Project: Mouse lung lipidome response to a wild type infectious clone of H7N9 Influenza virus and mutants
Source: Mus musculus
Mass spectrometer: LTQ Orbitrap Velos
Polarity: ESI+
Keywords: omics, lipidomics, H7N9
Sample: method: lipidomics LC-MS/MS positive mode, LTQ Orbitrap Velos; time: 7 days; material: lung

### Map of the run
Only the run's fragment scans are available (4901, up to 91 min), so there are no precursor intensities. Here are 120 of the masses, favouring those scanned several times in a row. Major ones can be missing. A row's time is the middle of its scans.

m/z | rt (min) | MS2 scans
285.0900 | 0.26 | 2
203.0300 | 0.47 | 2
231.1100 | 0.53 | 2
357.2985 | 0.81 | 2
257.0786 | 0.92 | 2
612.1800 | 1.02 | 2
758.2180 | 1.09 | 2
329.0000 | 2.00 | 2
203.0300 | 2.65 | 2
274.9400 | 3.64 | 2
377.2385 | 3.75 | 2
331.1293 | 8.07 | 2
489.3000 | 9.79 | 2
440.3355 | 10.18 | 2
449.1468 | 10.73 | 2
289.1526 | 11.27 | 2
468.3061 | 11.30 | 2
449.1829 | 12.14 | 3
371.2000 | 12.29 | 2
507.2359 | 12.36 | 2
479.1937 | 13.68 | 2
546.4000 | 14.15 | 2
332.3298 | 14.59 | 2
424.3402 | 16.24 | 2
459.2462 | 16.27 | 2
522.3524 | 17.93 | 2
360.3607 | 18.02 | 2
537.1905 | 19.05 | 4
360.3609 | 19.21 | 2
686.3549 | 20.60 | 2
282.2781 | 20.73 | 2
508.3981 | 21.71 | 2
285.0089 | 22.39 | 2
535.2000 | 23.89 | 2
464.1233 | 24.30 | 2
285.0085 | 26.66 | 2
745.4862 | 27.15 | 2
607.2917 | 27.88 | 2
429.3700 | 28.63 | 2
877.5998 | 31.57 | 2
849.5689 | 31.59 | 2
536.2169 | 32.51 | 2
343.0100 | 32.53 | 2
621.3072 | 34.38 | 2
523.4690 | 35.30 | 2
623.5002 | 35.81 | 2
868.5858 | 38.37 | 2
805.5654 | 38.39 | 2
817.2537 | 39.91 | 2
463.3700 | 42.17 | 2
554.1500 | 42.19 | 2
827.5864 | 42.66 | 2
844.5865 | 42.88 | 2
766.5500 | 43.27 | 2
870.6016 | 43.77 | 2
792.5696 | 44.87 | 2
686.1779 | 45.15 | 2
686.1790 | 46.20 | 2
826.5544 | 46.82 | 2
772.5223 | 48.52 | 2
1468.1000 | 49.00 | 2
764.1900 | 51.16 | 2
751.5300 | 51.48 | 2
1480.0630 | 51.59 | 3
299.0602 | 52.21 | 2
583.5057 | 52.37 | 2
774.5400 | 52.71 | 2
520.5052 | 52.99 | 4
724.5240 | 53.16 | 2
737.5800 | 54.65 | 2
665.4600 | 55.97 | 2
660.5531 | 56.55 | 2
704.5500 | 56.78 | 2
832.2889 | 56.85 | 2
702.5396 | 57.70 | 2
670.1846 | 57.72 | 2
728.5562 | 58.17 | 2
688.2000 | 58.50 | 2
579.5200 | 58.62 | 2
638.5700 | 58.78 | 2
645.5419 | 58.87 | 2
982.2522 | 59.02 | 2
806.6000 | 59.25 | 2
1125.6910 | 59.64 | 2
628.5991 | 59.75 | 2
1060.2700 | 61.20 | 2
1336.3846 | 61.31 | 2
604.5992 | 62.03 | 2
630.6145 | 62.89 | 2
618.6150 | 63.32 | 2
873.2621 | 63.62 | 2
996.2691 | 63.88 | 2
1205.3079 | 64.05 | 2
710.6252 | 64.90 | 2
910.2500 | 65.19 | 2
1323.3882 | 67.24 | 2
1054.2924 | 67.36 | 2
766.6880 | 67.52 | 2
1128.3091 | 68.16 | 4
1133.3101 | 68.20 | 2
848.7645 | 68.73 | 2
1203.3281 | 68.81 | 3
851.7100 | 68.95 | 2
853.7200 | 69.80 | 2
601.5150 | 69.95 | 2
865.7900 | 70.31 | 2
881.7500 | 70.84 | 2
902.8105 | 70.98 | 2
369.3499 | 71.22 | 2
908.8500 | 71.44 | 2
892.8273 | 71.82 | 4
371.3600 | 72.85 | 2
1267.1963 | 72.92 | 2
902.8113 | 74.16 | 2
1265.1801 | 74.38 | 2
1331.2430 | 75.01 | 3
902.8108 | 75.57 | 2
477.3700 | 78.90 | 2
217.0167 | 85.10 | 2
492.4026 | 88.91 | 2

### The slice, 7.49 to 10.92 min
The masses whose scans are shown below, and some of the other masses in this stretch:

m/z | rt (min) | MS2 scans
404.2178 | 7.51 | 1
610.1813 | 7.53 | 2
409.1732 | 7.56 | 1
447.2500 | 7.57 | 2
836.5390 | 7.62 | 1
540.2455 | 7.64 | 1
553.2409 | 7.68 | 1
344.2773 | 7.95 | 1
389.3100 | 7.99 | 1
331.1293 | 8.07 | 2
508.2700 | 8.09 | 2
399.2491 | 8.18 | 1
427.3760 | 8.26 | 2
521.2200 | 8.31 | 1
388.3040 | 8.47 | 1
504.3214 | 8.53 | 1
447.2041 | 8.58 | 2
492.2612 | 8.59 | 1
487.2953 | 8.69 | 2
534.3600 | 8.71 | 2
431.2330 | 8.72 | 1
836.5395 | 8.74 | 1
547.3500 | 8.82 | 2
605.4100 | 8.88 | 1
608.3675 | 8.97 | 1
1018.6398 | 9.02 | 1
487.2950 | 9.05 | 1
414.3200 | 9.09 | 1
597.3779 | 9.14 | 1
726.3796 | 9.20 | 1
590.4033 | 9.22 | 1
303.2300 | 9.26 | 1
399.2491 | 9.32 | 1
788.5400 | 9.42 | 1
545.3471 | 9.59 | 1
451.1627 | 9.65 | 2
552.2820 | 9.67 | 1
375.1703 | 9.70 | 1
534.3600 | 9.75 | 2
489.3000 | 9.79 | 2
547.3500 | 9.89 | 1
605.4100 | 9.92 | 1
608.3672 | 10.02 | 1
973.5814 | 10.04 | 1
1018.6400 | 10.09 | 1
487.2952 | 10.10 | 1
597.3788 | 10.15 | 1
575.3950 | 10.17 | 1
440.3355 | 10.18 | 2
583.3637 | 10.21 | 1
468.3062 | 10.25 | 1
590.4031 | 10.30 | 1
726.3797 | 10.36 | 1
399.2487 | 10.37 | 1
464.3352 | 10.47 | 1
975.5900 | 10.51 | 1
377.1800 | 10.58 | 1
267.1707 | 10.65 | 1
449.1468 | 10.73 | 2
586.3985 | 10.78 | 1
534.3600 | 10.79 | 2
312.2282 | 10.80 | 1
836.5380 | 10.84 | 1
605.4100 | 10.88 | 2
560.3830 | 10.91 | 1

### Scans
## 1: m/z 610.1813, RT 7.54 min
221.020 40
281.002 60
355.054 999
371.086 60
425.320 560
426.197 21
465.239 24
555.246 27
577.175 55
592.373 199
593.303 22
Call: Likely siloxane background ion. This scan alone may not settle the call. (p = 0.93)

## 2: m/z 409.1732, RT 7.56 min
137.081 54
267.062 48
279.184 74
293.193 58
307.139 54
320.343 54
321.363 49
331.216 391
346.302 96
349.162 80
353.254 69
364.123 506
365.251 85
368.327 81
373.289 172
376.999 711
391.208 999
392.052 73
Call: Ion formula probably C23H25N2O5+. This scan alone may not settle the call. Much of the strong signal is not assigned to this ion.

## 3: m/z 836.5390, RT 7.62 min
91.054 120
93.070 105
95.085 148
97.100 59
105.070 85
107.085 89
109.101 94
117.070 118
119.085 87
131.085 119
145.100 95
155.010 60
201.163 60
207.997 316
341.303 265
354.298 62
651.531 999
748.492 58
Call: [M+H]+ of PS 40:6, C46H78NO10P (rule-based lipid annotation). Sum composition; the individual chains are not resolved.
Assigned peaks: 91.054 C7H7+ | 93.070 C7H9+ | 95.085 C7H11+ | 97.100 C7H13+ | 105.070 C8H9+ | 107.085 C8H11+ | 109.101 C8H13+ | 117.070 C9H9+ | 119.085 C9H11+ | 131.085 C10H11+ | 145.100 C11H13+ | 155.010 C3H8O5P+ | 201.163 C15H21+ | 341.303 C21H41O3+ | 354.298 C21H40NO3+

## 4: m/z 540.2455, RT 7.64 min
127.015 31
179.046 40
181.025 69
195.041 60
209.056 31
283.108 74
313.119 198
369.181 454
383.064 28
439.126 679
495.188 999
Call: Neutral losses: C2H7N to 495.188. Ranked ion formulas (unconfirmed): C28H40NNaO6P+, score 0.14.

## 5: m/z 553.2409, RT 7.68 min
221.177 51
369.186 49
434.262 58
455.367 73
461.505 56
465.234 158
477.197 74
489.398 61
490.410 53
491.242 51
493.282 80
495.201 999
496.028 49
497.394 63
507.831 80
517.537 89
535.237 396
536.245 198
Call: Tentatively DDR1-IN-1, CCN1CCN(Cc2ccc(C(=O)Nc3ccc(C)c(Oc4ccc5c(c4)CC(=O)N5)c3)cc2C(F)(F)F)CC1 (C30H31F3N4O3, [M+H]+). This scan alone may not settle the call. (p = 0.52).
Assigned peaks: 221.177 C9H22FN4O+ | 477.197 C28H27F2N2O3+ (C2H5FN2 lost)
Structure candidates for C30H31F3N4O3 [M+H]+, most likely first: 52% DDR1-IN-1, CCN1CCN(Cc2ccc(C(=O)Nc3ccc(C)c(Oc4ccc5c(c4)CC(=O)N5)c3)cc2C(F)(F)F)CC1 | 48% other

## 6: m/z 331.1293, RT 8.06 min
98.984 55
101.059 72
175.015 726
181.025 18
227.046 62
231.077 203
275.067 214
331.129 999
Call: Ion formula probably C15H24O6P+. (p = 0.50).
Assigned peaks: 98.984 H4O4P+ | 101.059 C5H9O2+ | 175.015 C6H8O4P+ | 227.046 C10H12O4P+ | 231.077 C10H16O4P+ | 275.067 C11H16O6P+ (C4H8 lost) | 331.129 C15H24O6P+ precursor
Structure candidates for C15H23O6P [M+H]+, most likely first: 15% CCCCOP(=O)(OCC1(CO)COC1)Oc1ccccc1 (in silico) | 85% other

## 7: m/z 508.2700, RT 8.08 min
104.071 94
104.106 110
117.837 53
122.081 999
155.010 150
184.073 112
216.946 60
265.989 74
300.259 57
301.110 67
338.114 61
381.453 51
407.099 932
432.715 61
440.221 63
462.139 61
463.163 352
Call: Fragments with one fitting formula: 122.081 C4H12NO3+, 104.106 C5H14NO+, 104.071 C4H10NO2+.

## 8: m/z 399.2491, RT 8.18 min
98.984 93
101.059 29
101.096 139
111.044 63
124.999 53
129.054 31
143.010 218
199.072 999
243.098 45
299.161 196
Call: [M+H]+ of C18H39O7P. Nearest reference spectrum Tri(butoxyethyl)phosphate, CCCCOCCOP(=O)(OCCOCCCC)OCCOCCCC; the fit is partial, so an isomer is as likely. (Organic acids and derivatives / Organic phosphoric acids and derivatives).
Assigned peaks: 124.999 C2H6O4P+ | 143.010 C2H8O5P+ | 199.072 C6H16O5P+ | 243.098 C8H20O6P+ | 299.161 C12H28O6P+

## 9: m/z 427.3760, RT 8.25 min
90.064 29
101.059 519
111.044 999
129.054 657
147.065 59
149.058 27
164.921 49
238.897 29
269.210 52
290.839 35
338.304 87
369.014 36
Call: Likely formula C26H50O4 ([M+H]+, ion C26H51O4+). (p = 0.99). Class: Fatty Acyls.
Assigned peaks: 101.059 C5H9O2+ | 111.044 C6H7O2+ | 129.054 C6H9O3+ | 147.065 C6H11O4+ | 269.210 C16H29O3+
Structure candidates for C26H50O4 [M+H]+, most likely first: 21% bis(8-methylnonyl) hexanedioate, CC(C)CCCCCCCOC(=O)CCCCC(=O)OCCCCCCCC(C)C | 8% didecyl hexanedioate, CCCCCCCCCCOC(=O)CCCCC(=O)OCCCCCCCCCC | 3% bis(5-methyl-2-propan-2-ylhexyl) hexanedioate, CC(C)CCC(COC(=O)CCCCC(=O)OCC(CCC(C)C)C(C)C)C(C)C | 68% other

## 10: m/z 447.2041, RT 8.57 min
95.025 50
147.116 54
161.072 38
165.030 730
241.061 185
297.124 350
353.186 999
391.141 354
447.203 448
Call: Neutral losses: C4H8 to 391.141. Fragments with one fitting formula: 147.116 C11H15+. Ranked ion formulas (unconfirmed): C21H37O6P2+, score 0.20.

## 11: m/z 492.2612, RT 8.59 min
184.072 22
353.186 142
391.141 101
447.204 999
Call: Neutral losses: C2H7N to 447.204. Ranked ion formulas (unconfirmed): C23H44NO6P2+, score 0.50.

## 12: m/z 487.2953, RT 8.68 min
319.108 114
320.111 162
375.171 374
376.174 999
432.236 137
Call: Ion formula probably C29H44O4P+. Much of the strong signal is not assigned to this ion.

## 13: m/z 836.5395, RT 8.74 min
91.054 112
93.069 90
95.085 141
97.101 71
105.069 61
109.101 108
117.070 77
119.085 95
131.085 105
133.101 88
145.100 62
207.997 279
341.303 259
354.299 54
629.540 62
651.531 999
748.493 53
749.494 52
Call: [M+H]+ of PS 40:6, C46H78NO10P (rule-based lipid annotation). Only the total of carbons and double bonds is known.
Assigned peaks: 91.054 C7H7+ | 93.069 C7H9+ | 95.085 C7H11+ | 97.101 C7H13+ | 105.069 C8H9+ | 109.101 C8H13+ | 117.070 C9H9+ | 119.085 C9H11+ | 131.085 C10H11+ | 133.101 C10H13+ | 145.100 C11H13+ | 341.303 C21H41O3+ | 354.299 C21H40NO3+

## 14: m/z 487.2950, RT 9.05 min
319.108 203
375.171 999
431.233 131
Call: Likely formula C29H43O4P ([M+H]+, ion C29H44O4P+). (p = 0.94). Class: Organic phosphoric acids and derivatives.
Assigned peaks: 319.108 C17H20O4P+ | 375.171 C21H28O4P+ | 431.233 C25H36O4P+ (C4H8 lost)
Structure candidates for C29H43O4P [M+H]+, most likely first: 45% CC(C)(C)c1cc2c(c(C(C)(C)C)c1)OP(=O)(O)Oc1c(cc(C(C)(C)C)cc1C(C)(C)C)C2 | 4% CC(C)(C)c1ccc2c(C(C)(C)C)c1Cc1c(C(C)(C)C)ccc(c1C(C)(C)C)OP(=O)(O)O2 | 4% COP1(=O)Oc2c(cc(C(C)(C)C)cc2C(C)(C)C)-c2cc(C(C)(C)C)cc(C(C)(C)C)c2O1 | 4% CC(C)(C)c1cc2c(c(C(C)(C)C)c1)Cc1c(cc(C(C)(C)C)cc1C(C)(C)C)OP(=O)(O)O2 | 43% other

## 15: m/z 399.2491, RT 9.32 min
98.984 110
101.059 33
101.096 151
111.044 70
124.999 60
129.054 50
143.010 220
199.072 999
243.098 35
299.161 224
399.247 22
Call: Tentative: Tri(butoxyethyl)phosphate (C18H39O7P, [M+H]+), CCCCOCCOP(=O)(OCCOCCCC)OCCOCCCC, or a close isomer. Class: Organic phosphoric acids and derivatives.
Assigned peaks: 98.984 H4O4P+ | 101.096 C6H13O+ | 124.999 C2H6O4P+ | 143.010 C2H8O5P+ | 199.072 C6H16O5P+ | 243.098 C8H20O6P+ | 299.161 C12H28O6P+ | 399.247 C18H40O7P+ precursor

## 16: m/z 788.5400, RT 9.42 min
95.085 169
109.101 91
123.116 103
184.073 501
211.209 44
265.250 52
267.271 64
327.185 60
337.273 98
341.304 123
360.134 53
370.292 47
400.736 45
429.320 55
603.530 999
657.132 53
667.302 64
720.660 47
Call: Fragments are those of a phosphatidylserine. Mass fits PS 36:2, C42H78NO10P, as [M+H]+. Sum composition; the individual chains are not resolved.
Assigned peaks: 95.085 C7H11+ | 109.101 C8H13+ | 123.116 C9H15+ | 337.273 C21H37O3+ | 341.304 C21H41O3+ | 360.134 C19H23NO4P+ | 429.320 C24H45O6+ | 603.530 C39H71O4+

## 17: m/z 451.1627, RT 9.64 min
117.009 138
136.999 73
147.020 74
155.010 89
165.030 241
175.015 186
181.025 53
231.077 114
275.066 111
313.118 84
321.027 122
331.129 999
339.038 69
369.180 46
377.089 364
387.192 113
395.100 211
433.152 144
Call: Neutral losses: H2O to 433.152, C4H8 to 395.100. Ranked ion formulas (unconfirmed): C19H33O8P2+, score 0.50.

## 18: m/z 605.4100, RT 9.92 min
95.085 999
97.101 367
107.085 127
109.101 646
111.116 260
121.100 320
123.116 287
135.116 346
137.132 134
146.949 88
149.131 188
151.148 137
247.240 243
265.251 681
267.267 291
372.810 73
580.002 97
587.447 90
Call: Fragments with one fitting formula: 151.148 C11H19+, 137.132 C10H17+, 135.116 C10H15+, 123.116 C9H15+, 121.100 C9H13+, 111.116 C8H15+, 109.101 C8H13+, 107.085 C8H11+, 97.101 C7H13+, 95.085 C7H11+.

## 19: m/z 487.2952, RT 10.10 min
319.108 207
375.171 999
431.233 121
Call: Likely formula C29H43O4P ([M+H]+, ion C29H44O4P+). (p = 0.94). Class: Organic phosphoric acids and derivatives.
Assigned peaks: 319.108 C17H20O4P+ | 375.171 C21H28O4P+ | 431.233 C25H36O4P+ (C4H8 lost)
Structure candidates for C29H43O4P [M+H]+, most likely first: 45% CC(C)(C)c1cc2c(c(C(C)(C)C)c1)OP(=O)(O)Oc1c(cc(C(C)(C)C)cc1C(C)(C)C)C2 | 4% CC(C)(C)c1ccc2c(C(C)(C)C)c1Cc1c(C(C)(C)C)ccc(c1C(C)(C)C)OP(=O)(O)O2 | 4% COP1(=O)Oc2c(cc(C(C)(C)C)cc2C(C)(C)C)-c2cc(C(C)(C)C)cc(C(C)(C)C)c2O1 | 4% CC(C)(C)c1cc2c(c(C(C)(C)C)c1)Cc1c(cc(C(C)(C)C)cc1C(C)(C)C)OP(=O)(O)O2 | 43% other

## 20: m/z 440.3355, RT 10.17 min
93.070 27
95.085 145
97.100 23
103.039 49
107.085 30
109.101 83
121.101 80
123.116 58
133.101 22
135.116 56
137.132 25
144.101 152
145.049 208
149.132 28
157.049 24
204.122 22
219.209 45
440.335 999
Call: Likely formula C25H45NO5 ([M+H]+, ion C25H46NO5+). (p = 0.87).
Assigned peaks: 93.070 C7H9+ | 95.085 C7H11+ | 97.100 C7H13+ | 103.039 C4H7O3+ | 107.085 C8H11+ | 109.101 C8H13+ | 121.101 C9H13+ | 123.116 C9H15+ | 133.101 C10H13+ | 135.116 C10H15+ | 137.132 C10H17+ | 144.101 C7H14NO2+ | 145.049 C6H9O4+ | 149.132 C11H17+ | 157.049 C7H9O4+ | 204.122 C9H18NO4+ | 440.335 C25H46NO5+ precursor
Structure candidates for C25H45NO5 [M+H]+, most likely first: 17% CCCCCC=CCC=CCCCCCC(O)CC(=O)OC(CCC(=O)[O-])[N+](C)(C)C (in silico) | 83% other

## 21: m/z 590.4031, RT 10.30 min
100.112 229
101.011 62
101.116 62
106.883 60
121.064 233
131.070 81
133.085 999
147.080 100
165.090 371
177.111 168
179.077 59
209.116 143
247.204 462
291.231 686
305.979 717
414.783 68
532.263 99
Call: Fragments with one fitting formula: 133.085 C6H13O3+, 131.070 C6H11O3+, 121.064 C8H9O+, 100.112 C6H14N+. Commonly read as 133.085 (polyethylene glycol unit), though other structures fit.

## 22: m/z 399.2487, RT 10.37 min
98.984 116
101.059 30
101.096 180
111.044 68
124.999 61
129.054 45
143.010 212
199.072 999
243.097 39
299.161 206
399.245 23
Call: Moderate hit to Tri(butoxyethyl)phosphate, CCCCOCCOP(=O)(OCCOCCCC)OCCOCCCC; C18H39O7P as [M+H]+. The formula is firmer than the structure. Belongs to Organic phosphoric acids and derivatives.
Assigned peaks: 98.984 H4O4P+ | 101.096 C6H13O+ | 124.999 C2H6O4P+ | 143.010 C2H8O5P+ | 199.072 C6H16O5P+ | 243.097 C8H20O6P+ | 299.161 C12H28O6P+ | 399.245 C18H40O7P+ precursor

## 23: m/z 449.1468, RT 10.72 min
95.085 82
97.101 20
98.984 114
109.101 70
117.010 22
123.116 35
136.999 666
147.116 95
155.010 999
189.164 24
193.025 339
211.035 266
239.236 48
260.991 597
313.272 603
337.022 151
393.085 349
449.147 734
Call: Neutral losses: C4H8 to 393.085. Fragments with one fitting formula: 147.116 C11H15+, 109.101 C8H13+, 95.085 C7H11+.

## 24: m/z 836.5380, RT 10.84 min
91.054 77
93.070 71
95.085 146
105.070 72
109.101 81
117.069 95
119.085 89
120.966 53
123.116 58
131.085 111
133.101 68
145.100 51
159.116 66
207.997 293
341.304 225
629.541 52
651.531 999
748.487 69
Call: [M+H]+ of PS 40:6, C46H78NO10P (rule-based lipid annotation). Only the total of carbons and double bonds is known.
Assigned peaks: 91.054 C7H7+ | 93.070 C7H9+ | 95.085 C7H11+ | 105.070 C8H9+ | 109.101 C8H13+ | 117.069 C9H9+ | 119.085 C9H11+ | 123.116 C9H15+ | 131.085 C10H11+ | 133.101 C10H13+ | 145.100 C11H13+ | 159.116 C12H15+ | 341.304 C21H41O3+ | 748.487 C42H71NO8P+ (C4H8O2 lost)

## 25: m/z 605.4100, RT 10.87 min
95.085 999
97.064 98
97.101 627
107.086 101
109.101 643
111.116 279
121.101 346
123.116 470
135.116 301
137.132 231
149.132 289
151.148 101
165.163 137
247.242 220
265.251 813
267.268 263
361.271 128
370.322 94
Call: Fragments with one fitting formula: 165.163 C12H21+, 151.148 C11H19+, 149.132 C11H17+, 137.132 C10H17+, 135.116 C10H15+, 123.116 C9H15+, 121.101 C9H13+, 111.116 C8H15+, 109.101 C8H13+, 97.101 C7H13+, 95.085 C7H11+. Ranked ion formulas (unconfirmed): C32H58N2NaO7+, score 0.14; C34H57N2O7+, score 0.10.

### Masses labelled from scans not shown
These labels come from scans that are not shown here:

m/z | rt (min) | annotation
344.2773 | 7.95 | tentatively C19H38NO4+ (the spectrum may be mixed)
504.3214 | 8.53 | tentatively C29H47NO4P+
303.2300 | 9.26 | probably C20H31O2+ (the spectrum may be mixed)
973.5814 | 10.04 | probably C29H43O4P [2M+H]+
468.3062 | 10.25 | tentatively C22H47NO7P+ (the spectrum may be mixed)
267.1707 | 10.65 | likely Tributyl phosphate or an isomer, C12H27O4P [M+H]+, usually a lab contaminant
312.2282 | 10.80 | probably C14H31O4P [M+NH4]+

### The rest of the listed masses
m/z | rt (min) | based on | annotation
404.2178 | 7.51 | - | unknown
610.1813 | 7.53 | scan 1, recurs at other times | probably a siloxane background ion (perhaps background, or a peak's tail)
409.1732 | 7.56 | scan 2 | tentatively C23H25N2O5+ (the spectrum may be mixed)
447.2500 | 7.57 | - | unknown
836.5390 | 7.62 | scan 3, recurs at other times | PS 40:6, C46H78NO10P [M+H]+ (perhaps background, or a peak's tail)
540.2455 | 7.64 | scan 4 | unknown
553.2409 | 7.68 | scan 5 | tentatively DDR1-IN-1, C30H31F3N4O3 [M+H]+
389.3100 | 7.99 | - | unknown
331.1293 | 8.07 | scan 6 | tentatively C15H24O6P+
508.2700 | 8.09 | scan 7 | unknown
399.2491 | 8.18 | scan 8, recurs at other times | tentatively Tri(butoxyethyl)phosphate or an isomer, C18H39O7P [M+H]+, usually a lab contaminant (perhaps background, or a peak's tail)
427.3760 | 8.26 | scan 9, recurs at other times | probably C26H50O4 [M+H]+ (perhaps background, or a peak's tail)
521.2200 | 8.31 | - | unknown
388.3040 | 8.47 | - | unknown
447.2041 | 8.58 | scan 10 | unknown
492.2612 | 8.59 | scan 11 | unknown
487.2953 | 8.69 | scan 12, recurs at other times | tentatively C29H44O4P+ (the spectrum may be mixed) (perhaps background, or a peak's tail)
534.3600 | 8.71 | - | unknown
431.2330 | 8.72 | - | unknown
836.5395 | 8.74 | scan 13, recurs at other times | PS 40:6, C46H78NO10P [M+H]+ (perhaps background, or a peak's tail)
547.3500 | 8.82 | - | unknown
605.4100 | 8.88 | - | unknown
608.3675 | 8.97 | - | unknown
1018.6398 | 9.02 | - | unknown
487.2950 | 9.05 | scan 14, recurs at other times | probably C29H43O4P [M+H]+ (perhaps background, or a peak's tail)
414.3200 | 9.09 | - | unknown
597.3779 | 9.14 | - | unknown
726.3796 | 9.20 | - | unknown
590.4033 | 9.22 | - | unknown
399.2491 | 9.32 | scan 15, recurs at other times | tentatively Tri(butoxyethyl)phosphate or an isomer, C18H39O7P [M+H]+, usually a lab contaminant (perhaps background, or a peak's tail)
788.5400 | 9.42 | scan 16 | PS 36:2, C42H78NO10P [M+H]+
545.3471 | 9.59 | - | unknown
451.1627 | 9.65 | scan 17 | unknown
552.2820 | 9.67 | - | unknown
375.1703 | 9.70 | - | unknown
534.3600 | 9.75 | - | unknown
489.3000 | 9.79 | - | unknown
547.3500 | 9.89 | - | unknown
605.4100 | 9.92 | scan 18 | unknown
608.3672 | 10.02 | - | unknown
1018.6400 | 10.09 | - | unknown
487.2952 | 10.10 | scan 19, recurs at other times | probably C29H43O4P [M+H]+ (perhaps background, or a peak's tail)
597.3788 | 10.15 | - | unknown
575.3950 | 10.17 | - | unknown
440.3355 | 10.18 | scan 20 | probably C25H45NO5 [M+H]+
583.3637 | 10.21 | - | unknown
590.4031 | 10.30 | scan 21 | unknown
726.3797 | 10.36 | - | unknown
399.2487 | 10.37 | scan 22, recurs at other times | tentatively Tri(butoxyethyl)phosphate or an isomer, C18H39O7P [M+H]+, usually a lab contaminant (perhaps background, or a peak's tail)
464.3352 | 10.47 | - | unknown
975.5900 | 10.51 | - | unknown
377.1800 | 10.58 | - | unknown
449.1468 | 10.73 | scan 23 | unknown
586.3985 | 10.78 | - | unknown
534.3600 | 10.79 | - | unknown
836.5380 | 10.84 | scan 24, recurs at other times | PS 40:6, C46H78NO10P [M+H]+ (perhaps background, or a peak's tail)
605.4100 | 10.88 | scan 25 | unknown
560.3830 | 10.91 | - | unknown